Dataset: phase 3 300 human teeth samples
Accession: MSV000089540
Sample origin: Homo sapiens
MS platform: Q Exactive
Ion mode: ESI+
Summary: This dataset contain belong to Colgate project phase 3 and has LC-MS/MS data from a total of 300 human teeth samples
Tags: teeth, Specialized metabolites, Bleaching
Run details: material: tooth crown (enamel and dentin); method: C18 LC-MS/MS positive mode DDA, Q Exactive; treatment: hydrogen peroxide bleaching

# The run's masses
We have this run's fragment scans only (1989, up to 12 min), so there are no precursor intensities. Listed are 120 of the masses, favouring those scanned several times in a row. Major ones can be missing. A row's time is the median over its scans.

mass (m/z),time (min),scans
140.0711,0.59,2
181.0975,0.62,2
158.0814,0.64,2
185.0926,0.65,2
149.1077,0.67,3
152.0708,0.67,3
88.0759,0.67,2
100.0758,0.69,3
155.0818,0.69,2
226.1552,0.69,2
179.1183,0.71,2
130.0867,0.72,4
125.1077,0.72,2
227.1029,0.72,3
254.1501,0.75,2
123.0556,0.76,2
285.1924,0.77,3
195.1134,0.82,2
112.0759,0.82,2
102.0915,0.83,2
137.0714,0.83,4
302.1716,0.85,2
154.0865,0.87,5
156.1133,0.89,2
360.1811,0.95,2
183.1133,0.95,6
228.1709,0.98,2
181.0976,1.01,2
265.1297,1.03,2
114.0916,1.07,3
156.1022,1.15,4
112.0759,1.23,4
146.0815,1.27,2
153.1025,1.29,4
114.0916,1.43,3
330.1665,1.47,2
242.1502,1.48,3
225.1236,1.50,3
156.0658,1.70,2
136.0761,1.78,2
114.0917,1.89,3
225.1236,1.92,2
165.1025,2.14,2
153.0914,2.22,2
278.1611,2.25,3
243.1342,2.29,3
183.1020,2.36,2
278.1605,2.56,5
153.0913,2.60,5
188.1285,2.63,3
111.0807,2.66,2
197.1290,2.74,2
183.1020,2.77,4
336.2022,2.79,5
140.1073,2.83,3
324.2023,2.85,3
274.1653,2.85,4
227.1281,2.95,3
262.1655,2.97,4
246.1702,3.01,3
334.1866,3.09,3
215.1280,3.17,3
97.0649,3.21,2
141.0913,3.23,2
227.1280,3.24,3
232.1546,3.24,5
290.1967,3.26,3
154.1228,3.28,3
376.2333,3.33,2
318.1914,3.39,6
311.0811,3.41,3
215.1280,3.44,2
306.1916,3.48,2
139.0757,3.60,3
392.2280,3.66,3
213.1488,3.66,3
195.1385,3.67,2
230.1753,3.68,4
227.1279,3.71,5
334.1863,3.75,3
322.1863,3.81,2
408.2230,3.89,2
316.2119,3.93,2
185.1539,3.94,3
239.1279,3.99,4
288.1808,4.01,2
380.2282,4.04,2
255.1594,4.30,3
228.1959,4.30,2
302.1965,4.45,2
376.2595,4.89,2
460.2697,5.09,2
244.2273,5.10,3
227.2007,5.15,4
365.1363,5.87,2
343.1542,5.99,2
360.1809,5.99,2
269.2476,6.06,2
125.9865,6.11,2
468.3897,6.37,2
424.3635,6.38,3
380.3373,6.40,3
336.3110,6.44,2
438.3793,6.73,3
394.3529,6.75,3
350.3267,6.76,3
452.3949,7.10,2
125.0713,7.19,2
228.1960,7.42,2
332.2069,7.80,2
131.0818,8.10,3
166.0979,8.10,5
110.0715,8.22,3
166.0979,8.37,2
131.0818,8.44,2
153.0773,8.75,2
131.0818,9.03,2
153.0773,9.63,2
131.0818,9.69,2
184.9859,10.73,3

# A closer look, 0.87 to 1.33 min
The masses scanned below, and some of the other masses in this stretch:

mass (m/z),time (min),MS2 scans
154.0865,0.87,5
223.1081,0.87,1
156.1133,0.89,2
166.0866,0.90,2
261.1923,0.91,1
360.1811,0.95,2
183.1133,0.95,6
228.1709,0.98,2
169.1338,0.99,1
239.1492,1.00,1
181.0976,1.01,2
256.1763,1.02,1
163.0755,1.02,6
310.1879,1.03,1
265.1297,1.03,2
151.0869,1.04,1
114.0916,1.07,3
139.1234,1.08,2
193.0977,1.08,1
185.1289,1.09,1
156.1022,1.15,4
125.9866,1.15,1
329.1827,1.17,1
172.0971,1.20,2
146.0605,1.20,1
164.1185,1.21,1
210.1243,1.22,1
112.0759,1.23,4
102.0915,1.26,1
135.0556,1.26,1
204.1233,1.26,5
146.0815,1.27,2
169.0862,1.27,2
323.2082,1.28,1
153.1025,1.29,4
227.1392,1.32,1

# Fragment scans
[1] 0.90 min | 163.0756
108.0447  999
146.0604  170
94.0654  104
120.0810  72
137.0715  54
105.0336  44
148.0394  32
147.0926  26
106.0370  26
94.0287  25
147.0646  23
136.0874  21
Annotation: Ion formula probably C10H11O2+. A better scan would help confirm this. Much of the strong signal is not assigned to this ion.

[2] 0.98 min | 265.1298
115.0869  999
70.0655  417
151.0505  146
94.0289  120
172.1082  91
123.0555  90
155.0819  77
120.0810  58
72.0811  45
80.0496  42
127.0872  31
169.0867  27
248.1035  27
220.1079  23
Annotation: Likely formula C12H16N4O3 ([M+H]+, ion C12H17N4O3+).
Peaks: m/z 70.0655 C4H8N+; m/z 72.0811 C4H10N+; m/z 80.0496 C5H6N+; m/z 94.0289 C5H4NO+; m/z 115.0869 C5H11N2O+; m/z 120.0810 C8H10N+; m/z 123.0555 C6H7N2O+; m/z 151.0505 C7H7N2O2+; m/z 155.0819 C7H11N2O2+; m/z 172.1082 C7H14N3O2+ (loss of C5H3NO)

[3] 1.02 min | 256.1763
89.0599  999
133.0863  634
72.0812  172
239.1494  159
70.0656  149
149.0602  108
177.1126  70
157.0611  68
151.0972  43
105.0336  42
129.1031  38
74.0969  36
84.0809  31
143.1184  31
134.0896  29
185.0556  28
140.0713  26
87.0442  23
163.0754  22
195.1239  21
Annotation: [M+NH4]+ of C10H22O6; best candidate, uncertain: pentaethylene glycol, OCCOCCOCCOCCOCCO.
Peaks: m/z 89.0599 C4H9O2+; m/z 105.0336 C7H5O+; m/z 133.0863 C6H13O3+; m/z 151.0972 C6H15O4+; m/z 177.1126 C8H17O4+; m/z 239.1494 C10H23O6+ (loss of NH3)
Chance of each structure for C10H22O6 [M+NH4]+: pentaethylene glycol, OCCOCCOCCOCCOCCO (0.57); other (0.43)

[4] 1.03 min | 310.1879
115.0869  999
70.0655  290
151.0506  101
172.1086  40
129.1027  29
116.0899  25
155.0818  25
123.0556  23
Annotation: Ion formula probably C14H24N5O3+. Another ion of the same compound would help confirm this.
Peaks: m/z 70.0655 C4H8N+; m/z 115.0869 C5H11N2O+; m/z 151.0506 C7H7N2O2+

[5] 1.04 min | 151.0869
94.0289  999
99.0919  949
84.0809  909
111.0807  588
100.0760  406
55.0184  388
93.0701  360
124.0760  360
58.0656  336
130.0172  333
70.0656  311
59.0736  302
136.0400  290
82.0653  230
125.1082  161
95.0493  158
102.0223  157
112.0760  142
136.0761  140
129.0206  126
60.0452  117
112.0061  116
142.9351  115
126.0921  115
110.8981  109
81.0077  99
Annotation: The ion is C8H11N2O+.
Peaks: m/z 55.0184 C3H3O+ (loss of C5H8N2); m/z 58.0656 C3H8N+ (loss of C5H3NO); m/z 60.0452 C2H6NO+ (loss of C6H5N); m/z 70.0656 C4H8N+ (loss of C4H3NO); m/z 81.0077 C3HN2O+ (loss of C5H10); m/z 82.0653 C5H8N+ (loss of C3H3NO); m/z 84.0809 C5H10N+ (loss of C3HNO); m/z 93.0701 C7H9+ (loss of CH2N2O); m/z 94.0289 C5H4NO+ (loss of C3H7N); m/z 95.0493 C6H7O+ (loss of C2H4N2); m/z 111.0807 C7H11O+ (loss of CN2); m/z 112.0760 C6H10NO+ (loss of C2HN); m/z 124.0760 C7H10NO+ (loss of HCN)

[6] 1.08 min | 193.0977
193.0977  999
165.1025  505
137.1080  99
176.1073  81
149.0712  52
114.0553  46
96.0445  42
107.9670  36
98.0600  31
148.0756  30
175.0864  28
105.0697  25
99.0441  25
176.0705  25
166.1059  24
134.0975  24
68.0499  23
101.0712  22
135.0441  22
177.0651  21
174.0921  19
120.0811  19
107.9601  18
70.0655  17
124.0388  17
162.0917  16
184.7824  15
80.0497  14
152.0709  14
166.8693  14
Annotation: Ion formula probably C10H13N2O2+.
Peaks: m/z 68.0499 C4H6N+; m/z 96.0445 C5H6NO+ (loss of C5H7NO); m/z 98.0600 C5H8NO+ (loss of C5H5NO); m/z 99.0441 C5H7O2+ (loss of C5H6N2); m/z 101.0712 C4H9N2O+ (loss of C6H4O); m/z 105.0697 C8H9+ (loss of C2H4N2O2); m/z 114.0553 C5H8NO2+ (loss of C5H5N); m/z 134.0975 C9H12N+ (loss of CHNO2); m/z 135.0441 C8H7O2+ (loss of C2H6N2); m/z 137.1080 C8H13N2+ (loss of C2O2); m/z 148.0756 C9H10NO+ (loss of CH3NO); m/z 149.0712 C8H9N2O+ (loss of C2H4O); m/z 165.1025 C9H13N2O+ (loss of CO); m/z 175.0864 C10H11N2O+ (loss of H2O); m/z 176.0705 C10H10NO2+ (loss of NH3); m/z 193.0977 C10H13N2O2+ (precursor)
Chance of each structure: O=C1C2CCCN2C(=O)C2=CCCN12 as [M+H]+ (in silico) (0.13); Pelopurin A, O=C1C2CCCN2C(=O)C2(O)CCCN12 as [M+H-H2O]+ (0.04); other (0.83)

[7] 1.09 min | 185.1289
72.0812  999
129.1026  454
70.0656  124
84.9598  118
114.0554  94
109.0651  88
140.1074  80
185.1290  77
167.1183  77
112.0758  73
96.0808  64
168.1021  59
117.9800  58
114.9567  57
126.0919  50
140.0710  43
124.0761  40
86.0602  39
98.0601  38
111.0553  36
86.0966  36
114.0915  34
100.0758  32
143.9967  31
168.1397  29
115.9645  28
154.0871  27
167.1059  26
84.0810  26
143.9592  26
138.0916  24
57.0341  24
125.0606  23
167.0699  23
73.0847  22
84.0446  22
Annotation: The ion is C9H17N2O2+.
Peaks: m/z 70.0656 C4H8N+; m/z 72.0812 C4H10N+; m/z 96.0808 C6H10N+ (loss of C3H7NO2); m/z 109.0651 C7H9O+ (loss of C2H8N2O); m/z 112.0758 C6H10NO+ (loss of C3H7NO); m/z 114.0554 C5H8NO2+ (loss of C4H9N); m/z 126.0919 C7H12NO+ (loss of C2H5NO); m/z 129.1026 C6H13N2O+ (loss of C3H4O); m/z 140.0710 C7H10NO2+ (loss of C2H7N); m/z 140.1074 C8H14NO+ (loss of CH3NO); m/z 167.1183 C9H15N2O+ (loss of H2O); m/z 168.1021 C9H14NO2+ (loss of NH3); m/z 185.1290 C9H17N2O2+ (precursor)

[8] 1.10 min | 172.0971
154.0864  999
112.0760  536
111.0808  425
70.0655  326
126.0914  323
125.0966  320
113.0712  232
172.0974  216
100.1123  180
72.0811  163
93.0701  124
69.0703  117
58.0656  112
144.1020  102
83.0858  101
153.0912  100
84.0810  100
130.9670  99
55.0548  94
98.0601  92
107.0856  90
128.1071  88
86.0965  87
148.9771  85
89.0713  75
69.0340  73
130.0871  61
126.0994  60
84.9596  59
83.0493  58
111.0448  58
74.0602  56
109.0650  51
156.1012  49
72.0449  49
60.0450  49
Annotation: Likely formula C8H13NO3 ([M+H]+, ion C8H14NO3+).
Peaks: m/z 55.0548 C4H7+; m/z 58.0656 C3H8N+; m/z 60.0450 C2H6NO+; m/z 69.0340 C4H5O+; m/z 69.0703 C5H9+; m/z 70.0655 C4H8N+; m/z 72.0449 C3H6NO+; m/z 72.0811 C4H10N+; m/z 74.0602 C3H8NO+ (loss of C5H6O2); m/z 83.0493 C5H7O+ (loss of C3H7NO2); m/z 83.0858 C6H11+ (loss of C2H3NO3); m/z 84.0810 C5H10N+ (loss of C3H4O3); m/z 86.0965 C5H12N+ (loss of C3H2O3); m/z 93.0701 C7H9+ (loss of CH5NO3); m/z 98.0601 C5H8NO+ (loss of C3H6O2); m/z 100.1123 C6H14N+ (loss of C2O3); m/z 109.0650 C7H9O+ (loss of CH5NO2); m/z 111.0448 C6H7O2+ (loss of C2H7NO); m/z 111.0808 C7H11O+ (loss of CH3NO2); m/z 112.0760 C6H10NO+ (loss of C2H4O2); m/z 126.0914 C7H12NO+ (loss of CH2O2); m/z 128.1071 C7H14NO+ (loss of CO2); m/z 130.0871 C6H12NO2+ (loss of C2H2O); m/z 144.1020 C7H14NO2+ (loss of CO); m/z 154.0864 C8H12NO2+ (loss of H2O); m/z 172.0974 C8H14NO3+ (precursor)

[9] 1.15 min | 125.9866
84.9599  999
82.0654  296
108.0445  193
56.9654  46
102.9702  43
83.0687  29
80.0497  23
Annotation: Probably not a sample metabolite as such: calcium adduct ion, CaC3H4NO2+.

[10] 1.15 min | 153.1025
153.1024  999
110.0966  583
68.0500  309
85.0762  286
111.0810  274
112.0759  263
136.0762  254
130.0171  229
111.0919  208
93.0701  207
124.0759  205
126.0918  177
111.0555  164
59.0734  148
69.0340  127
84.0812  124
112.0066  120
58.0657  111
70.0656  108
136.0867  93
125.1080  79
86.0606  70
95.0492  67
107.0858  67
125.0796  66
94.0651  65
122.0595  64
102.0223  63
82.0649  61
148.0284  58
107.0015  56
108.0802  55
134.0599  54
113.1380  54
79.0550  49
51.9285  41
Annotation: The ion is C8H13N2O+.
Peaks: m/z 58.0657 C3H8N+ (loss of C5H5NO); m/z 68.0500 C4H6N+ (loss of C4H7NO); m/z 69.0340 C4H5O+ (loss of C4H8N2); m/z 70.0656 C4H8N+ (loss of C4H5NO); m/z 79.0550 C6H7+ (loss of C2H6N2O); m/z 82.0649 C5H8N+ (loss of C3H5NO); m/z 84.0812 C5H10N+ (loss of C3H3NO); m/z 85.0762 C4H9N2+ (loss of C4H4O); m/z 86.0606 C4H8NO+ (loss of C4H5N); m/z 93.0701 C7H9+ (loss of CH4N2O); m/z 94.0651 C6H8N+ (loss of C2H5NO); m/z 95.0492 C6H7O+ (loss of C2H6N2); m/z 108.0802 C7H10N+ (loss of CH3NO); m/z 110.0966 C7H12N+ (loss of HNCO); m/z 111.0555 C5H7N2O+ (loss of C3H6); m/z 111.0810 C7H11O+ (loss of CH2N2); m/z 111.0919 C6H11N2+ (loss of C2H2O); m/z 112.0759 C6H10NO+ (loss of C2H3N); m/z 122.0595 C7H8NO+ (loss of CH5N); m/z 124.0759 C7H10NO+ (loss of CH3N); m/z 125.1080 C7H13N2+ (loss of CO); m/z 126.0918 C7H12NO+ (loss of HCN); m/z 136.0762 C8H10NO+ (loss of NH3); m/z 153.1024 C8H13N2O+ (precursor)

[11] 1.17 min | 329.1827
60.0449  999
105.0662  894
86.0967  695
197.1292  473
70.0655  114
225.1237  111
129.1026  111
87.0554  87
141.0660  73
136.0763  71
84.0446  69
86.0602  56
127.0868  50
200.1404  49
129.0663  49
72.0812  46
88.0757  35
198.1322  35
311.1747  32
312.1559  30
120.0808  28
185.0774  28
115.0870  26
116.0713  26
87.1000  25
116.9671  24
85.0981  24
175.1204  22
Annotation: Likely formula C14H24N4O5 ([M+H]+, ion C14H25N4O5+).
Peaks: m/z 60.0449 C2H6NO+; m/z 70.0655 C4H8N+; m/z 72.0812 C4H10N+; m/z 84.0446 C4H6NO+; m/z 86.0602 C4H8NO+; m/z 86.0967 C5H12N+; m/z 87.0554 C3H7N2O+; m/z 105.0662 C3H9N2O2+; m/z 127.0868 C6H11N2O+; m/z 129.0663 C5H9N2O2+; m/z 129.1026 C6H13N2O+; m/z 136.0763 C8H10NO+; m/z 141.0660 C6H9N2O2+; m/z 197.1292 C10H17N2O2+; m/z 200.1404 C9H18N3O2+; m/z 225.1237 C11H17N2O3+
Chance of each structure for C14H24N4O5 [M+H]+: CC(C)CC(NC(=O)C1CCC(=O)N1)C(=O)NC(CO)C(N)=O (in silico) (0.10); other (0.90)

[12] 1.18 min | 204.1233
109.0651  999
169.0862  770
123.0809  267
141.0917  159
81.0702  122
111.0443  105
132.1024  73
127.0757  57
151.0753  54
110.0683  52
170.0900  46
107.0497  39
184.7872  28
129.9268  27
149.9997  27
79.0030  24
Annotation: The ion is C9H18NO4+. Likely class: Lactones.
Peaks: m/z 81.0702 C6H9+; m/z 109.0651 C7H9O+; m/z 111.0443 C6H7O2+; m/z 123.0809 C8H11O+; m/z 127.0757 C7H11O2+ (loss of C2H7NO2); m/z 141.0917 C8H13O2+ (loss of CH5NO2); m/z 151.0753 C9H11O2+ (loss of 2 H2O + NH3); m/z 169.0862 C9H13O3+ (loss of H2O + NH3)

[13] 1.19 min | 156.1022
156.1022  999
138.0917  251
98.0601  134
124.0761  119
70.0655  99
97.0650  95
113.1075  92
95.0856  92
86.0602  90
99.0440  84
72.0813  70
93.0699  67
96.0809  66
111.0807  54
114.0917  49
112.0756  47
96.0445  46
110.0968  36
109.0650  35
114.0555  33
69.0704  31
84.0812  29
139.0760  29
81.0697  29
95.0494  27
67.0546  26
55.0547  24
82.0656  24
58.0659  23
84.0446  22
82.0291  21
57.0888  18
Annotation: The ion is C8H14NO2+.
Peaks: m/z 55.0547 C4H7+; m/z 58.0659 C3H8N+ (loss of C5H6O2); m/z 67.0546 C5H7+ (loss of C3H7NO2); m/z 69.0704 C5H9+ (loss of C3H5NO2); m/z 70.0655 C4H8N+ (loss of C4H6O2); m/z 72.0813 C4H10N+ (loss of C4H4O2); m/z 81.0697 C6H9+ (loss of C2H5NO2); m/z 82.0291 C4H4NO+ (loss of C4H10O); m/z 82.0656 C5H8N+ (loss of C3H6O2); m/z 84.0446 C4H6NO+ (loss of C4H8O); m/z 84.0812 C5H10N+ (loss of C3H4O2); m/z 86.0602 C4H8NO+ (loss of C4H6O); m/z 93.0699 C7H9+ (loss of CH5NO2); m/z 95.0494 C6H7O+ (loss of C2H7NO); m/z 95.0856 C7H11+ (loss of CH3NO2); m/z 96.0445 C5H6NO+ (loss of C3H8O); m/z 96.0809 C6H10N+ (loss of C2H4O2); m/z 97.0650 C6H9O+ (loss of C2H5NO); m/z 98.0601 C5H8NO+ (loss of C3H6O); m/z 99.0440 C5H7O2+ (loss of C3H7N); m/z 109.0650 C7H9O+ (loss of CH5NO); m/z 110.0968 C7H12N+ (loss of CH2O2); m/z 111.0807 C7H11O+ (loss of CH3NO); m/z 112.0756 C6H10NO+ (loss of C2H4O); m/z 114.0555 C5H8NO2+ (loss of C3H6); m/z 114.0917 C6H12NO+ (loss of C2H2O); m/z 124.0761 C7H10NO+ (loss of CH4O); m/z 138.0917 C8H12NO+ (loss of H2O); m/z 139.0760 C8H11O2+ (loss of NH3); m/z 156.1022 C8H14NO2+ (precursor)

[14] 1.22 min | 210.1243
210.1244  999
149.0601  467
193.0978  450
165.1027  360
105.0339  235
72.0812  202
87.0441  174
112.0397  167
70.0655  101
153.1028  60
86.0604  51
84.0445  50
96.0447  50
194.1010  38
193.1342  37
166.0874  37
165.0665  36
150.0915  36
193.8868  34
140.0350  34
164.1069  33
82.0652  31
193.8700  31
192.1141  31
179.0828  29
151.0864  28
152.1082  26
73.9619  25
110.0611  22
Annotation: The ion is C10H16N3O2+.
Peaks: m/z 70.0655 C4H8N+; m/z 72.0812 C4H10N+; m/z 82.0652 C5H8N+; m/z 84.0445 C4H6NO+; m/z 86.0604 C4H8NO+; m/z 87.0441 C4H7O2+; m/z 96.0447 C5H6NO+; m/z 105.0339 C7H5O+; m/z 110.0611 C6H8NO+; m/z 112.0397 C5H6NO2+ (loss of C5H10N2); m/z 149.0601 C9H9O2+ (loss of CH7N3); m/z 150.0915 C9H12NO+ (loss of CH4N2O); m/z 151.0864 C8H11N2O+ (loss of C2H5NO); m/z 152.1082 C9H14NO+ (loss of CH2N2O); m/z 153.1028 C8H13N2O+ (loss of C2H3NO); m/z 165.0665 C8H9N2O2+ (loss of C2H7N); m/z 165.1027 C9H13N2O+ (loss of CH3NO); m/z 166.0874 C9H12NO2+ (loss of CH4N2); m/z 179.0828 C9H11N2O2+ (loss of CH5N); m/z 192.1141 C10H14N3O+ (loss of H2O); m/z 193.0978 C10H13N2O2+ (loss of NH3); m/z 210.1244 C10H16N3O2+ (precursor)

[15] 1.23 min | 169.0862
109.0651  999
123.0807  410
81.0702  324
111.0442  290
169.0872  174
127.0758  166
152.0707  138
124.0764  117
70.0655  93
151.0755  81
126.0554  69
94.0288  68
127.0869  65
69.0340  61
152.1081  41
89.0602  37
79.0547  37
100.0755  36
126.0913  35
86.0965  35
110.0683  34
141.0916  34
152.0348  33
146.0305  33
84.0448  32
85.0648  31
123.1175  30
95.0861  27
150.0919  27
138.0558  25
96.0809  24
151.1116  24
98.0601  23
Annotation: Likely formula C9H12O3 ([M+H]+, ion C9H13O3+).
Peaks: m/z 69.0340 C4H5O+; m/z 81.0702 C6H9+ (loss of C3H4O3); m/z 109.0651 C7H9O+ (loss of C2H4O2); m/z 111.0442 C6H7O2+ (loss of C3H6O); m/z 123.0807 C8H11O+ (loss of CH2O2); m/z 127.0758 C7H11O2+ (loss of C2H2O); m/z 151.0755 C9H11O2+ (loss of H2O); m/z 169.0872 C9H13O3+ (precursor)
Chance of each structure for C9H12O3 [M+H]+: 3-methyl-2-(3-oxobutyl)-2H-furan-5-one, CC(=O)CCC1OC(=O)C=C1C (0.22); 3,5-dimethyl-5-(2-oxopropyl)furan-2-one, CC(=O)CC1(C)C=C(C)C(=O)O1 (0.10); CC(=O)CCC1=C(C)COC1=O (in silico) (0.05); other (0.63)

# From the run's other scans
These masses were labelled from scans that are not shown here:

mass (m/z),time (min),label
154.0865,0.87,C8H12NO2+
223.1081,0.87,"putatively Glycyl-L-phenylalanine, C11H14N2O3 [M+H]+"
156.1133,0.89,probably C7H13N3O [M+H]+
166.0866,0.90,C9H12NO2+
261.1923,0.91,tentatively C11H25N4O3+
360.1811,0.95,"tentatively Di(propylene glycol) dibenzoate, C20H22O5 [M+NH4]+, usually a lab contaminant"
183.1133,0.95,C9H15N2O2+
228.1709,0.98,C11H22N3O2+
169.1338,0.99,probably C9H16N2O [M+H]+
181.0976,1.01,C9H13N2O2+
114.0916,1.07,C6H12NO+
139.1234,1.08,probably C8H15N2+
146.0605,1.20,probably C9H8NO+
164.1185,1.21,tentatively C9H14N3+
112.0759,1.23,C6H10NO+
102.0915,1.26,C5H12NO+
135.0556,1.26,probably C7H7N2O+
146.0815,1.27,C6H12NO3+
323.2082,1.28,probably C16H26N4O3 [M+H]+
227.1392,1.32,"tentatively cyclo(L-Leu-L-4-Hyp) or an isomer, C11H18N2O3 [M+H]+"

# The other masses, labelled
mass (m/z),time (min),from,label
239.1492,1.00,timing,"probably [M+H]+ of the molecule that gives 256.1763 (tentatively pentaethylene glycol), usually a lab contaminant"
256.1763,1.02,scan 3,"tentatively pentaethylene glycol, C10H22O6 [M+NH4]+, usually a lab contaminant"
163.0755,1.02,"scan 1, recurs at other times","tentatively C10H11O2+ (the spectrum may be mixed) (perhaps background, or a peak's tail)"
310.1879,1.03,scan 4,tentatively C14H24N5O3+
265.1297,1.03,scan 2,probably C12H16N4O3 [M+H]+
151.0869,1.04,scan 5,C8H11N2O+
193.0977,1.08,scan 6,tentatively C10H13N2O2+
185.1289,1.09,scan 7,C9H17N2O2+
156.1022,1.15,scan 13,C8H14NO2+
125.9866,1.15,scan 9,probably a calcium adduct ion
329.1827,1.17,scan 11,probably C14H24N4O5 [M+H]+
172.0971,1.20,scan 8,probably C8H13NO3 [M+H]+
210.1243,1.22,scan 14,C10H16N3O2+
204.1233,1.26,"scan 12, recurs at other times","C9H18NO4+ (perhaps background, or a peak's tail)"
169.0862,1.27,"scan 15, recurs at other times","probably C9H12O3 [M+H]+ (perhaps background, or a peak's tail)"
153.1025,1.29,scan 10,C8H13N2O+

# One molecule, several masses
- At 1.02 min, 2 masses probably come from one molecule, tentatively pentaethylene glycol (C10H22O6), usually a lab contaminant: 256.1763 [M+NH4]+ and 239.1492 [M+H]+.